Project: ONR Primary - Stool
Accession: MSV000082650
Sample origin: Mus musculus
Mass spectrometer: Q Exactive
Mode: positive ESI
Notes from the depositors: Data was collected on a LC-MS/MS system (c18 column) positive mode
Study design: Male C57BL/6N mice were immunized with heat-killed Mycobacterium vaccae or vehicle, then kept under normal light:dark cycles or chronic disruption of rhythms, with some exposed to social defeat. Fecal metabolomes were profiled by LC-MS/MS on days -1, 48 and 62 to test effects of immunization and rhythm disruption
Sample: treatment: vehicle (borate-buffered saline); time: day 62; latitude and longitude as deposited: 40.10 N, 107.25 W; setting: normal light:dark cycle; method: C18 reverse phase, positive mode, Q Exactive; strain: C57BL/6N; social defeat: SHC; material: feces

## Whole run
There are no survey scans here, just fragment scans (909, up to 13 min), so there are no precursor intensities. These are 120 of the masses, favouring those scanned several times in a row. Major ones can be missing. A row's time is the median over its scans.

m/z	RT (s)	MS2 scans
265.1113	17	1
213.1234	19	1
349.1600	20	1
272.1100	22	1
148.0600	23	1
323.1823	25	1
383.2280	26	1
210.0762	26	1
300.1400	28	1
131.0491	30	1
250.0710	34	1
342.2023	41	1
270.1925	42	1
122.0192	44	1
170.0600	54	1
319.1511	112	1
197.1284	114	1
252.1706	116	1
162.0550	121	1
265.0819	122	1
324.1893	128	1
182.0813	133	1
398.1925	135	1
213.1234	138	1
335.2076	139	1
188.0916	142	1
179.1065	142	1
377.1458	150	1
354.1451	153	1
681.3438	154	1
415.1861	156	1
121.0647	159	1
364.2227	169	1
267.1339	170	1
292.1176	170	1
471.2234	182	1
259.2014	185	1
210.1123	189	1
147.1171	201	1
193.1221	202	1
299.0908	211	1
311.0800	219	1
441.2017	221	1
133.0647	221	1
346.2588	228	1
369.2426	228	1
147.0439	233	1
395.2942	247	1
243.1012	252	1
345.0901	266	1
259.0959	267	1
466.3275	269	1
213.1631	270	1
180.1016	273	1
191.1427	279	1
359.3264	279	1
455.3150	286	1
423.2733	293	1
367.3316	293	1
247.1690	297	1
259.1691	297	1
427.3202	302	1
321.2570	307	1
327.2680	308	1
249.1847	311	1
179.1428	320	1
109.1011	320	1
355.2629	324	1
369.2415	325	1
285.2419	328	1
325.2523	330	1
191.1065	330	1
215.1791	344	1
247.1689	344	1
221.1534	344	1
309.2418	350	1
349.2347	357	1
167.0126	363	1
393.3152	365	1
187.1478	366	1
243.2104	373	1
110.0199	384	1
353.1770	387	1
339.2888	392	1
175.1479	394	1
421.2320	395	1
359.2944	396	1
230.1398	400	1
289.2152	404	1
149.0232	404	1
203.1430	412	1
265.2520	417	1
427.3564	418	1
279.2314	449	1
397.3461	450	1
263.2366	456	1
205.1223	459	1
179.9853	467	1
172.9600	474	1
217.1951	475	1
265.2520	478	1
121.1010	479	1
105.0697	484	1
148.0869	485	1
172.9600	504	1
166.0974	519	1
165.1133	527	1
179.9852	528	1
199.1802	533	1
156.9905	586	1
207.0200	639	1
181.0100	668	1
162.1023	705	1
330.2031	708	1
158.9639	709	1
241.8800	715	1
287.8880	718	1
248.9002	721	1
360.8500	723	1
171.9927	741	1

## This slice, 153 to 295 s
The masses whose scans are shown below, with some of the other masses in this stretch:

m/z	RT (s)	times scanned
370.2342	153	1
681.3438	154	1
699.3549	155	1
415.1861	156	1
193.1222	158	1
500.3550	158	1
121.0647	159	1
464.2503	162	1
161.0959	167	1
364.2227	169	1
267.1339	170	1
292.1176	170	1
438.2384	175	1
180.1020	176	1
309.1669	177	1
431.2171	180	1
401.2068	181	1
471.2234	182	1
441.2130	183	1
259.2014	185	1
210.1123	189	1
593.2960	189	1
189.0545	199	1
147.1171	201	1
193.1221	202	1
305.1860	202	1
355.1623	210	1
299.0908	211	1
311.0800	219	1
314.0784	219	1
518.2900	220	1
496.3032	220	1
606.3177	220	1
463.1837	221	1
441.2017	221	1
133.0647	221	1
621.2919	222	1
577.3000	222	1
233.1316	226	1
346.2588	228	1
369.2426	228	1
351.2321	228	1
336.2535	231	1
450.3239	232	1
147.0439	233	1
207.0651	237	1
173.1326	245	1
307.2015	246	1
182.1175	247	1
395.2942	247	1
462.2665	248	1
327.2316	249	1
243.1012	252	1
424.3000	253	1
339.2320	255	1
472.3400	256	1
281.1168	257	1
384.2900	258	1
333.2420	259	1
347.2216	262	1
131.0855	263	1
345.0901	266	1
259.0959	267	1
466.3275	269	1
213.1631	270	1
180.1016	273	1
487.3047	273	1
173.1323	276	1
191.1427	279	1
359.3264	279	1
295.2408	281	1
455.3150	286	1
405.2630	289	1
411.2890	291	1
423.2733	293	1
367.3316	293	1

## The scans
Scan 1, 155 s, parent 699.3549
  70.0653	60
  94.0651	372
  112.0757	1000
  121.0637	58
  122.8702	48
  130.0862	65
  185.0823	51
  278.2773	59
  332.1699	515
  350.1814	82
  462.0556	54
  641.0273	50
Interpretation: Fragments with one fitting formula: 130.0862 C6H12NO2+, 112.0757 C6H10NO+, 94.0651 C6H8N+, 70.0653 C4H8N+.

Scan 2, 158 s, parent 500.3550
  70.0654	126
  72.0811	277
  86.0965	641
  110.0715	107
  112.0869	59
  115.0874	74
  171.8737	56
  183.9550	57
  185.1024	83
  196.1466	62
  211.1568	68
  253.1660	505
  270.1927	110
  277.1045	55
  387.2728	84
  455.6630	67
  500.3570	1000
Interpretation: Ion C23H46N7O5+, likely [M+H]+ of C23H45N7O5; structure open. (p = 0.90).
Assigned peaks:
  70.0654: C4H8N+
  72.0811: C4H10N+
  86.0965: C5H12N+
  110.0715: C5H8N3+
  112.0869: C5H10N3+
  115.0874: C5H11N2O+
  253.1660: C12H21N4O2+
  270.1927: C12H24N5O2+
  500.3570: precursor

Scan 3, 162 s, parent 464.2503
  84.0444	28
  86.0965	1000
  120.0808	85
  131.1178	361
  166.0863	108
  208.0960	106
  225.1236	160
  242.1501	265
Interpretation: Ion formula C22H34N5O6+; adduct and structure open. (p = 0.99). Class: Polypeptides.
Assigned peaks:
  86.0965: C5H12N+
  120.0808: C8H10N+
  131.1178: C6H15N2O+
  166.0863: C9H12NO2+
  208.0960: C11H14NO3+
  225.1236: C11H17N2O3+
  242.1501: C11H20N3O3+

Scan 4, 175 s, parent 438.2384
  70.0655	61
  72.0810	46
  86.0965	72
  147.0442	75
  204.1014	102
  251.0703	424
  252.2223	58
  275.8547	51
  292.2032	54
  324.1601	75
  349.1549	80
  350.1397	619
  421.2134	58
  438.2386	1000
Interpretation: Ion C25H32N3O4+, likely [M+H]+ of C25H31N3O4; structure open. (p = 0.91).
Assigned peaks:
  70.0655: C4H8N+
  72.0810: C4H10N+
  86.0965: C5H12N+
  147.0442: C9H7O2+
  204.1014: C12H14NO2+
  251.0703: C16H11O3+
  324.1601: C20H22NO3+
  349.1549: C21H21N2O3+
  350.1397: C21H20NO4+
  421.2134: C25H29N2O4+
  438.2386: precursor

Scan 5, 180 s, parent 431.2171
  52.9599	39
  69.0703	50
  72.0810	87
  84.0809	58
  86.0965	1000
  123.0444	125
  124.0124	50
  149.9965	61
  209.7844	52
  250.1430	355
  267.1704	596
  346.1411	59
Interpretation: Ion C23H31N2O6+, likely [M+H]+ of C23H30N2O6; structure open. (p = 0.96). Class: Phenols.
Assigned peaks:
  69.0703: C5H9+
  72.0810: C4H10N+
  84.0809: C5H10N+
  86.0965: C5H12N+
  123.0444: C7H7O2+
  250.1430: C14H20NO3+
  267.1704: C14H23N2O3+
Structure candidates for C23H30N2O6 [M+H]+, most likely first:
  O=C(CCc1ccc(O)c(O)c1)NCCCCCNC(=O)CCc1ccc(O)c(O)c1 (in silico), p=0.20
  none of these, p=0.80

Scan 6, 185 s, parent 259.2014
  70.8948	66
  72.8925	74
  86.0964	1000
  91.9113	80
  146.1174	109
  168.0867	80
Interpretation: Ion C13H27N2O3+, likely [M+H]+ of C13H26N2O3; structure open. (p = 0.91). Class: Carboxylic acids and derivatives.
Assigned peaks:
  86.0964: C5H12N+
  146.1174: C7H16NO2+

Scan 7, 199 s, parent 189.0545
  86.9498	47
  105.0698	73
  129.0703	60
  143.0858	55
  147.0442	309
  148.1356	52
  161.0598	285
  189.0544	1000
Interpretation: Ion formula C11H9O3+; adduct and structure open. (p = 0.98).
Assigned peaks:
  105.0698: C8H9+
  147.0442: C9H7O2+
  161.0598: C10H9O2+
  189.0544: precursor

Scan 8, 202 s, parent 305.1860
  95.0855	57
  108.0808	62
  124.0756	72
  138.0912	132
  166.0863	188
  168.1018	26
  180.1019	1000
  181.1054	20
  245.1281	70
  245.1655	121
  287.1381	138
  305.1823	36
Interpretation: Ion formula C17H25N2O3+; adduct and structure open. (p = 0.98).
Assigned peaks:
  95.0855: C7H11+
  108.0808: C7H10N+
  124.0756: C7H10NO+
  138.0912: C8H12NO+
  166.0863: C9H12NO2+
  180.1019: C10H14NO2+
  245.1281: C14H17N2O2+
  245.1655: C15H21N2O+

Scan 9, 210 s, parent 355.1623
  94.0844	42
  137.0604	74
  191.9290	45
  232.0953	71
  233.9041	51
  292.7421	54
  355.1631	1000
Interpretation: Ion formula probably C18H24N2NaO4+.

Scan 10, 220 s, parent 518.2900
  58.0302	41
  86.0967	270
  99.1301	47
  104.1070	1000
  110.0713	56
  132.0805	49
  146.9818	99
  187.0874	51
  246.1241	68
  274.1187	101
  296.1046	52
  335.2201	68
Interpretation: Fragments with one fitting formula: 110.0713 C5H8N3+, 104.1070 C5H14NO+, 86.0967 C5H12N+. Possible markers: 104.1070 (choline), 86.0967 (leucine or isoleucine immonium).

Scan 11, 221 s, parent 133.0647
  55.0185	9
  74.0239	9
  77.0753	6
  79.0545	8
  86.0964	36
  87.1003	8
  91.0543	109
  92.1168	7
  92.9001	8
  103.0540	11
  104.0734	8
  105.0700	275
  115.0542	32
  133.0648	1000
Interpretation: Putatively cinnamaldehyde (C9H8O, [M+H]+): c1ccccc1C=CC=O. Compound class: Phenylpropanoids and polyketides > Cinnamaldehydes.
Assigned peaks:
  55.0185: C3H3O+
  79.0545: C6H7+
  91.0543: C7H7+
  103.0540: C8H7+
  105.0700: C8H9+
  115.0542: C9H7+
  133.0648: precursor

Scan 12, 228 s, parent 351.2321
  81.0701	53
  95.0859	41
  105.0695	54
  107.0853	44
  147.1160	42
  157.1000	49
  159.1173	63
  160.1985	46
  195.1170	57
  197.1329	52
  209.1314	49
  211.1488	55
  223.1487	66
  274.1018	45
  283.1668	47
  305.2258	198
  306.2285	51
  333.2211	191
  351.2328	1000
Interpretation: Ion formula probably C24H31O2+. (p = 0.84).
Assigned peaks:
  81.0701: C6H9+
  95.0859: C7H11+
  105.0695: C8H9+
  107.0853: C8H11+
  147.1160: C11H15+
  159.1173: C12H15+
  195.1170: C15H15+
  197.1329: C15H17+
  211.1488: C16H19+
  223.1487: C17H19+
  305.2258: C23H29+
  333.2211: C24H29O+
  351.2328: precursor

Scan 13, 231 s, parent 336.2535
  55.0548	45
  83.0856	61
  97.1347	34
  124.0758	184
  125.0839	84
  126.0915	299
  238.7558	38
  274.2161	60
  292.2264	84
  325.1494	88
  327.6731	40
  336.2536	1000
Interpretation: Ion C20H34NO3+, likely [M+H]+ of C20H33NO3; structure open. (p = 0.78).
Assigned peaks:
  55.0548: C4H7+
  83.0856: C6H11+
  124.0758: C7H10NO+
  126.0915: C7H12NO+
  274.2161: C18H28NO+
  292.2264: C18H30NO2+
  336.2536: precursor

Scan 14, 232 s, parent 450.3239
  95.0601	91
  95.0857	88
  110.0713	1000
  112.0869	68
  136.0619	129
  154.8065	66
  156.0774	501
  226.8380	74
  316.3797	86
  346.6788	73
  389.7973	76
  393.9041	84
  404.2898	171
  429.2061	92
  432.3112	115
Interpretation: Fragments with one fitting formula: 136.0619 C5H6N5+, 112.0869 C5H10N3+, 110.0713 C5H8N3+, 95.0857 C7H11+, 95.0601 C5H7N2+. Possible markers: 110.0713 (histidine immonium). Candidate ion formulas, none certain: C25H45N3O2P+ 0.17.

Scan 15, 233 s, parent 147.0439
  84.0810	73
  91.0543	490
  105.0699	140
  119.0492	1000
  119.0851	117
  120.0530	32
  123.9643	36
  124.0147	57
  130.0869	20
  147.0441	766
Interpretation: Ion formula C9H7O2+; adduct and structure open. (p = 1.00).
Assigned peaks:
  91.0543: C7H7+
  119.0492: C8H7O+
  147.0441: precursor

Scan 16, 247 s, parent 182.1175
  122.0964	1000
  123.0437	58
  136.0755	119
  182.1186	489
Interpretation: Ion C10H16NO2+, likely [M+H]+ of C10H15NO2; structure open. (p = 0.91).
Assigned peaks:
  122.0964: C8H12N+
  123.0437: C7H7O2+
  136.0755: C8H10NO+
  182.1186: precursor

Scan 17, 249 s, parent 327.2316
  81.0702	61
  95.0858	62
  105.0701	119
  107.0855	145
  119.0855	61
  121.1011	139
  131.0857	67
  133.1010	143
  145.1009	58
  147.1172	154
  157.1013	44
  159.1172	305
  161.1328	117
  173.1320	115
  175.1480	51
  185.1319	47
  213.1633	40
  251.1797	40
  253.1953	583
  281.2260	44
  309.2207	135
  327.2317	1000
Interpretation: Ion formula C22H31O2+; adduct and structure open. (p = 1.00).
Assigned peaks:
  81.0702: C6H9+
  95.0858: C7H11+
  105.0701: C8H9+
  107.0855: C8H11+
  119.0855: C9H11+
  121.1011: C9H13+
  131.0857: C10H11+
  133.1010: C10H13+
  145.1009: C11H13+
  147.1172: C11H15+
  157.1013: C12H13+
  159.1172: C12H15+
  161.1328: C12H17+
  173.1320: C13H17+
  175.1480: C13H19+
  185.1319: C14H17+
  213.1633: C16H21+
  251.1797: C19H23+
  253.1953: C19H25+
  281.2260: C21H29+
  309.2207: C22H29O+
  327.2317: precursor

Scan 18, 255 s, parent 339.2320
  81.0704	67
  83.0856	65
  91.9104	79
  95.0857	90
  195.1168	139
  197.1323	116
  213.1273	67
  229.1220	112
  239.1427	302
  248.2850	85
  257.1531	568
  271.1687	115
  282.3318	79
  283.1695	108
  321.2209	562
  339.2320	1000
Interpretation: Ion formula probably C23H31O2+. (p = 0.87).
Assigned peaks:
  81.0704: C6H9+
  83.0856: C6H11+
  95.0857: C7H11+
  195.1168: C15H15+
  197.1323: C15H17+
  213.1273: C15H17O+
  229.1220: C15H17O2+
  239.1427: C17H19O+
  257.1531: C17H21O2+
  271.1687: C18H23O2+
  283.1695: C19H23O2+
  321.2209: C23H29O+
  339.2320: precursor

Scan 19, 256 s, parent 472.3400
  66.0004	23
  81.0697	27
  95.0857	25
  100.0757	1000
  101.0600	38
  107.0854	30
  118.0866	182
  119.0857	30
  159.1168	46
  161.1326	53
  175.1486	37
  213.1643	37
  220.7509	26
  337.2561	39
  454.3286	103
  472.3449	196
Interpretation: Formula only (level 4): ion C29H46NO4+; adduct uncertain.
Assigned peaks:
  100.0757: C5H10NO+
  118.0866: C5H12NO2+
  159.1168: C12H15+
  161.1326: C12H17+
  472.3449: precursor

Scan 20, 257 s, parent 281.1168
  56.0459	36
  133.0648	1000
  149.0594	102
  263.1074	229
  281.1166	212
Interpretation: Ion formula C18H17O3+; adduct and structure open. (p = 1.00).
Assigned peaks:
  133.0648: C9H9O+
  149.0594: C9H9O2+
  263.1074: C18H15O2+
  281.1166: precursor

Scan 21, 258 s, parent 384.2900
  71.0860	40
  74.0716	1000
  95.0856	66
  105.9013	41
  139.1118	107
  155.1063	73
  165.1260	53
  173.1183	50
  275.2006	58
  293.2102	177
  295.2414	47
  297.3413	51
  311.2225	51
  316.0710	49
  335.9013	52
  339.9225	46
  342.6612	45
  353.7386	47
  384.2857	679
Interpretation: Fragments with one fitting formula: 139.1118 C9H15O+, 95.0856 C7H11+, 74.0716 C2H8N3+.

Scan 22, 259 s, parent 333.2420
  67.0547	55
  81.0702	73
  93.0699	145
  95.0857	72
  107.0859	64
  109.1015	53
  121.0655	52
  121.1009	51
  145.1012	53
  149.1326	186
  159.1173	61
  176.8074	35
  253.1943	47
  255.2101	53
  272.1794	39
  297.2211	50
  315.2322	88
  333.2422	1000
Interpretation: Ion formula C21H33O3+; adduct and structure open. (p = 1.00). Class: Steroids and steroid derivatives.
Assigned peaks:
  67.0547: C5H7+
  81.0702: C6H9+
  93.0699: C7H9+
  95.0857: C7H11+
  107.0859: C8H11+
  109.1015: C8H13+
  121.0655: C8H9O+
  121.1009: C9H13+
  145.1012: C11H13+
  149.1326: C11H17+
  159.1173: C12H15+
  253.1943: C19H25+
  255.2101: C19H27+
  297.2211: C21H29O+
  315.2322: C21H31O2+
  333.2422: precursor

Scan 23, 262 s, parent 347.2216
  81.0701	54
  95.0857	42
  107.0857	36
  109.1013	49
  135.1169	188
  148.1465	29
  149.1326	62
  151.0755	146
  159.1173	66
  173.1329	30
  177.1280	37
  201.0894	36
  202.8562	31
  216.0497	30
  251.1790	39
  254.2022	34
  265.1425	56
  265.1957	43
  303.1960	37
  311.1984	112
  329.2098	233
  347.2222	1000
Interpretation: Ion formula C21H31O4+; adduct and structure open. (p = 1.00). Class: Steroids and steroid derivatives.
Assigned peaks:
  81.0701: C6H9+
  95.0857: C7H11+
  107.0857: C8H11+
  109.1013: C8H13+
  135.1169: C10H15+
  149.1326: C11H17+
  151.0755: C9H11O2+
  159.1173: C12H15+
  173.1329: C13H17+
  177.1280: C12H17O+
  251.1790: C19H23+
  254.2022: C19H26+•
  265.1425: C15H21O4+
  265.1957: C20H25+
  303.1960: C19H27O3+
  347.2222: precursor

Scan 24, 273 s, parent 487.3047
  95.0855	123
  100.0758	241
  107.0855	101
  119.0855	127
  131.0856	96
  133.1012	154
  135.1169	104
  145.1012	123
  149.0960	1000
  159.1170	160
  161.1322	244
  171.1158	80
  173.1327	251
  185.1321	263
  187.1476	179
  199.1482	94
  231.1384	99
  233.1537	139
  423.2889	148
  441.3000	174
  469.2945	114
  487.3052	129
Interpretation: Ion formula C29H43O6+; adduct and structure open. (p = 1.00).
Assigned peaks:
  95.0855: C7H11+
  107.0855: C8H11+
  119.0855: C9H11+
  131.0856: C10H11+
  133.1012: C10H13+
  135.1169: C10H15+
  145.1012: C11H13+
  149.0960: C10H13O+
  159.1170: C12H15+
  161.1322: C12H17+
  173.1327: C13H17+
  185.1321: C14H17+
  187.1476: C14H19+
  199.1482: C15H19+
  231.1384: C15H19O2+
  233.1537: C15H21O2+
  423.2889: C28H39O3+
  441.3000: C28H41O4+
  469.2945: C29H41O5+
  487.3052: precursor

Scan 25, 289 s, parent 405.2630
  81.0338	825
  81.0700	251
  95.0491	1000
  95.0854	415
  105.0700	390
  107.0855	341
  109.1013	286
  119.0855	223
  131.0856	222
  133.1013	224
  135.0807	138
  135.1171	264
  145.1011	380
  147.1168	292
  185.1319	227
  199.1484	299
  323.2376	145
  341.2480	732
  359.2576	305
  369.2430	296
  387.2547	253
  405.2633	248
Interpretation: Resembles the [M+H-H2O]+ spectrum of cholic acid (CC(CCC(=O)O)C1CCC2C3C(O)CC4CC(O)CCC4(C)C3CC(O)C12C, m/z 391.2843); the precursor differs by +O -H2. Ion formula C24H37O5+. The scaffold is a hypothesis.
Assigned peaks:
  81.0338: C5H5O+
  81.0700: C6H9+
  95.0491: C6H7O+
  95.0854: C7H11+
  105.0700: C8H9+
  107.0855: C8H11+
  109.1013: C8H13+
  119.0855: C9H11+
  131.0856: C10H11+
  133.1013: C10H13+
  135.0807: C9H11O+
  135.1171: C10H15+
  145.1011: C11H13+
  147.1168: C11H15+
  185.1319: C14H17+
  199.1484: C15H19+
  323.2376: C23H31O+
  369.2430: C24H33O3+
  387.2547: C24H35O4+
  405.2633: precursor

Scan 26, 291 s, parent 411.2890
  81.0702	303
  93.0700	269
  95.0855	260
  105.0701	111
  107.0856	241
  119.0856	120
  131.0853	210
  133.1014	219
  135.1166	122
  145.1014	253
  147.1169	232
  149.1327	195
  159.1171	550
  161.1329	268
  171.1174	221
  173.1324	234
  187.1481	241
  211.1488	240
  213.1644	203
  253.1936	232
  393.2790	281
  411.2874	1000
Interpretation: Ion formula C27H39O3+; adduct and structure open. (p = 1.00).
Assigned peaks:
  81.0702: C6H9+
  93.0700: C7H9+
  95.0855: C7H11+
  105.0701: C8H9+
  107.0856: C8H11+
  119.0856: C9H11+
  131.0853: C10H11+
  133.1014: C10H13+
  135.1166: C10H15+
  145.1014: C11H13+
  147.1169: C11H15+
  149.1327: C11H17+
  159.1171: C12H15+
  161.1329: C12H17+
  171.1174: C13H15+
  173.1324: C13H17+
  187.1481: C14H19+
  211.1488: C16H19+
  213.1644: C16H21+
  393.2790: C27H37O2+
  411.2874: precursor

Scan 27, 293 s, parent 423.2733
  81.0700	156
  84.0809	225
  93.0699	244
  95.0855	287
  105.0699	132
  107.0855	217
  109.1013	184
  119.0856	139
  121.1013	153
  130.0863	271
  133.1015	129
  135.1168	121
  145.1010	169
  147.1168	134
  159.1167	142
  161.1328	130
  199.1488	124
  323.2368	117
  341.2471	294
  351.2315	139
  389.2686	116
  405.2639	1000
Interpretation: Precursor ion composition C24H39O6+; no structure assigned.
Assigned peaks:
  81.0700: C6H9+
  93.0699: C7H9+
  95.0855: C7H11+
  105.0699: C8H9+
  107.0855: C8H11+
  109.1013: C8H13+
  119.0856: C9H11+
  121.1013: C9H13+
  133.1015: C10H13+
  135.1168: C10H15+
  145.1010: C11H13+
  147.1168: C11H15+
  159.1167: C12H15+
  161.1328: C12H17+
  199.1488: C15H19+
  323.2368: C23H31O+
  341.2471: C23H33O2+
  351.2315: C24H31O2+
  405.2639: C24H37O5+

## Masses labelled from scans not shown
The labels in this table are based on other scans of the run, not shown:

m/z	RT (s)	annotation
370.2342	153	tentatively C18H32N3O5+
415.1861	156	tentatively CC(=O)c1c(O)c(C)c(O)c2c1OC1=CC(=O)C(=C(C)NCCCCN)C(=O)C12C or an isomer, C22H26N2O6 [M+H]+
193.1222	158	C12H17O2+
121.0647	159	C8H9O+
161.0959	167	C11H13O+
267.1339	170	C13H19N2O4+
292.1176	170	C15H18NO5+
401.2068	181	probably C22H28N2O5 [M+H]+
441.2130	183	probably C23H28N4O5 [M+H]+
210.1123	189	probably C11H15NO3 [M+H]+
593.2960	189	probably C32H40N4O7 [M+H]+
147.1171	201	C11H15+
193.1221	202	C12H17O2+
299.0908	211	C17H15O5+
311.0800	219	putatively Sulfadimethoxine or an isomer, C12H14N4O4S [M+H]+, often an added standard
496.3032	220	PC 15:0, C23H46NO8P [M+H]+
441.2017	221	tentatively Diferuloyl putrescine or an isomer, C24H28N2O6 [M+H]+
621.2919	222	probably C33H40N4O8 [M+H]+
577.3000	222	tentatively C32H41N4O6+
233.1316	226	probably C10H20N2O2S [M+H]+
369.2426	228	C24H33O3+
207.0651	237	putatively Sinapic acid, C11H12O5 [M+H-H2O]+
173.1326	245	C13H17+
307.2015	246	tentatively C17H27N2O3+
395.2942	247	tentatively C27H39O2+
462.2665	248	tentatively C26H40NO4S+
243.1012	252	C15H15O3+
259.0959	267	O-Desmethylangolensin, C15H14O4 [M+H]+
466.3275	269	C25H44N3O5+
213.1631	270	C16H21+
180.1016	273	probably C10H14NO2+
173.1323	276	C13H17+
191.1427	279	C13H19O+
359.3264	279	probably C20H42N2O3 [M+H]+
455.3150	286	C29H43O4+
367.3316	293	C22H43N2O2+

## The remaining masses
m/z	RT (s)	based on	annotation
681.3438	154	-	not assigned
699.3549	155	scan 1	not assigned
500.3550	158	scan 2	probably C23H45N7O5 [M+H]+
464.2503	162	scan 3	C22H34N5O6+
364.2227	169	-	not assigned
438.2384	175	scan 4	probably C25H31N3O4 [M+H]+
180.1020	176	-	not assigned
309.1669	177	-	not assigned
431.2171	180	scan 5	probably C23H30N2O6 [M+H]+
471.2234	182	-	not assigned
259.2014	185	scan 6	probably C13H26N2O3 [M+H]+
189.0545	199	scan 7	C11H9O3+
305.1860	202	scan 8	C17H25N2O3+
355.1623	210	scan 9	tentatively C18H24N2NaO4+
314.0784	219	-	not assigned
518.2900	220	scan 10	not assigned
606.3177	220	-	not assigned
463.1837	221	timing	probably [M+Na]+ of the molecule that gives 441.2017 (tentatively Diferuloyl putrescine or an isomer)
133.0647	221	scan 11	putatively cinnamaldehyde, C9H8O [M+H]+
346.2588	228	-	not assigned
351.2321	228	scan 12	tentatively C24H31O2+
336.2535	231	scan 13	probably C20H33NO3 [M+H]+
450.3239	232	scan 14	not assigned
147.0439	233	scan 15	C9H7O2+
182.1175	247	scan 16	probably C10H15NO2 [M+H]+
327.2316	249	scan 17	C22H31O2+
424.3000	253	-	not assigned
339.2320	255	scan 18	tentatively C23H31O2+
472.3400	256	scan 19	C29H46NO4+
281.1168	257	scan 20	C18H17O3+
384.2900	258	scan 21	not assigned
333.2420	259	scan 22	C21H33O3+
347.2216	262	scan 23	C21H31O4+
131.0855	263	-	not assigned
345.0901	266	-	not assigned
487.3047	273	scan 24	C29H43O6+
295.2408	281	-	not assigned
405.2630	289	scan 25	C24H37O5+
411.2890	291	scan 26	C27H39O3+
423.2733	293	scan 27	C24H39O6+

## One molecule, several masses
- At 221 s, 2 masses probably come from one molecule, tentatively Diferuloyl putrescine or an isomer (C24H28N2O6): 441.2017 [M+H]+ and 463.1837 [M+Na]+.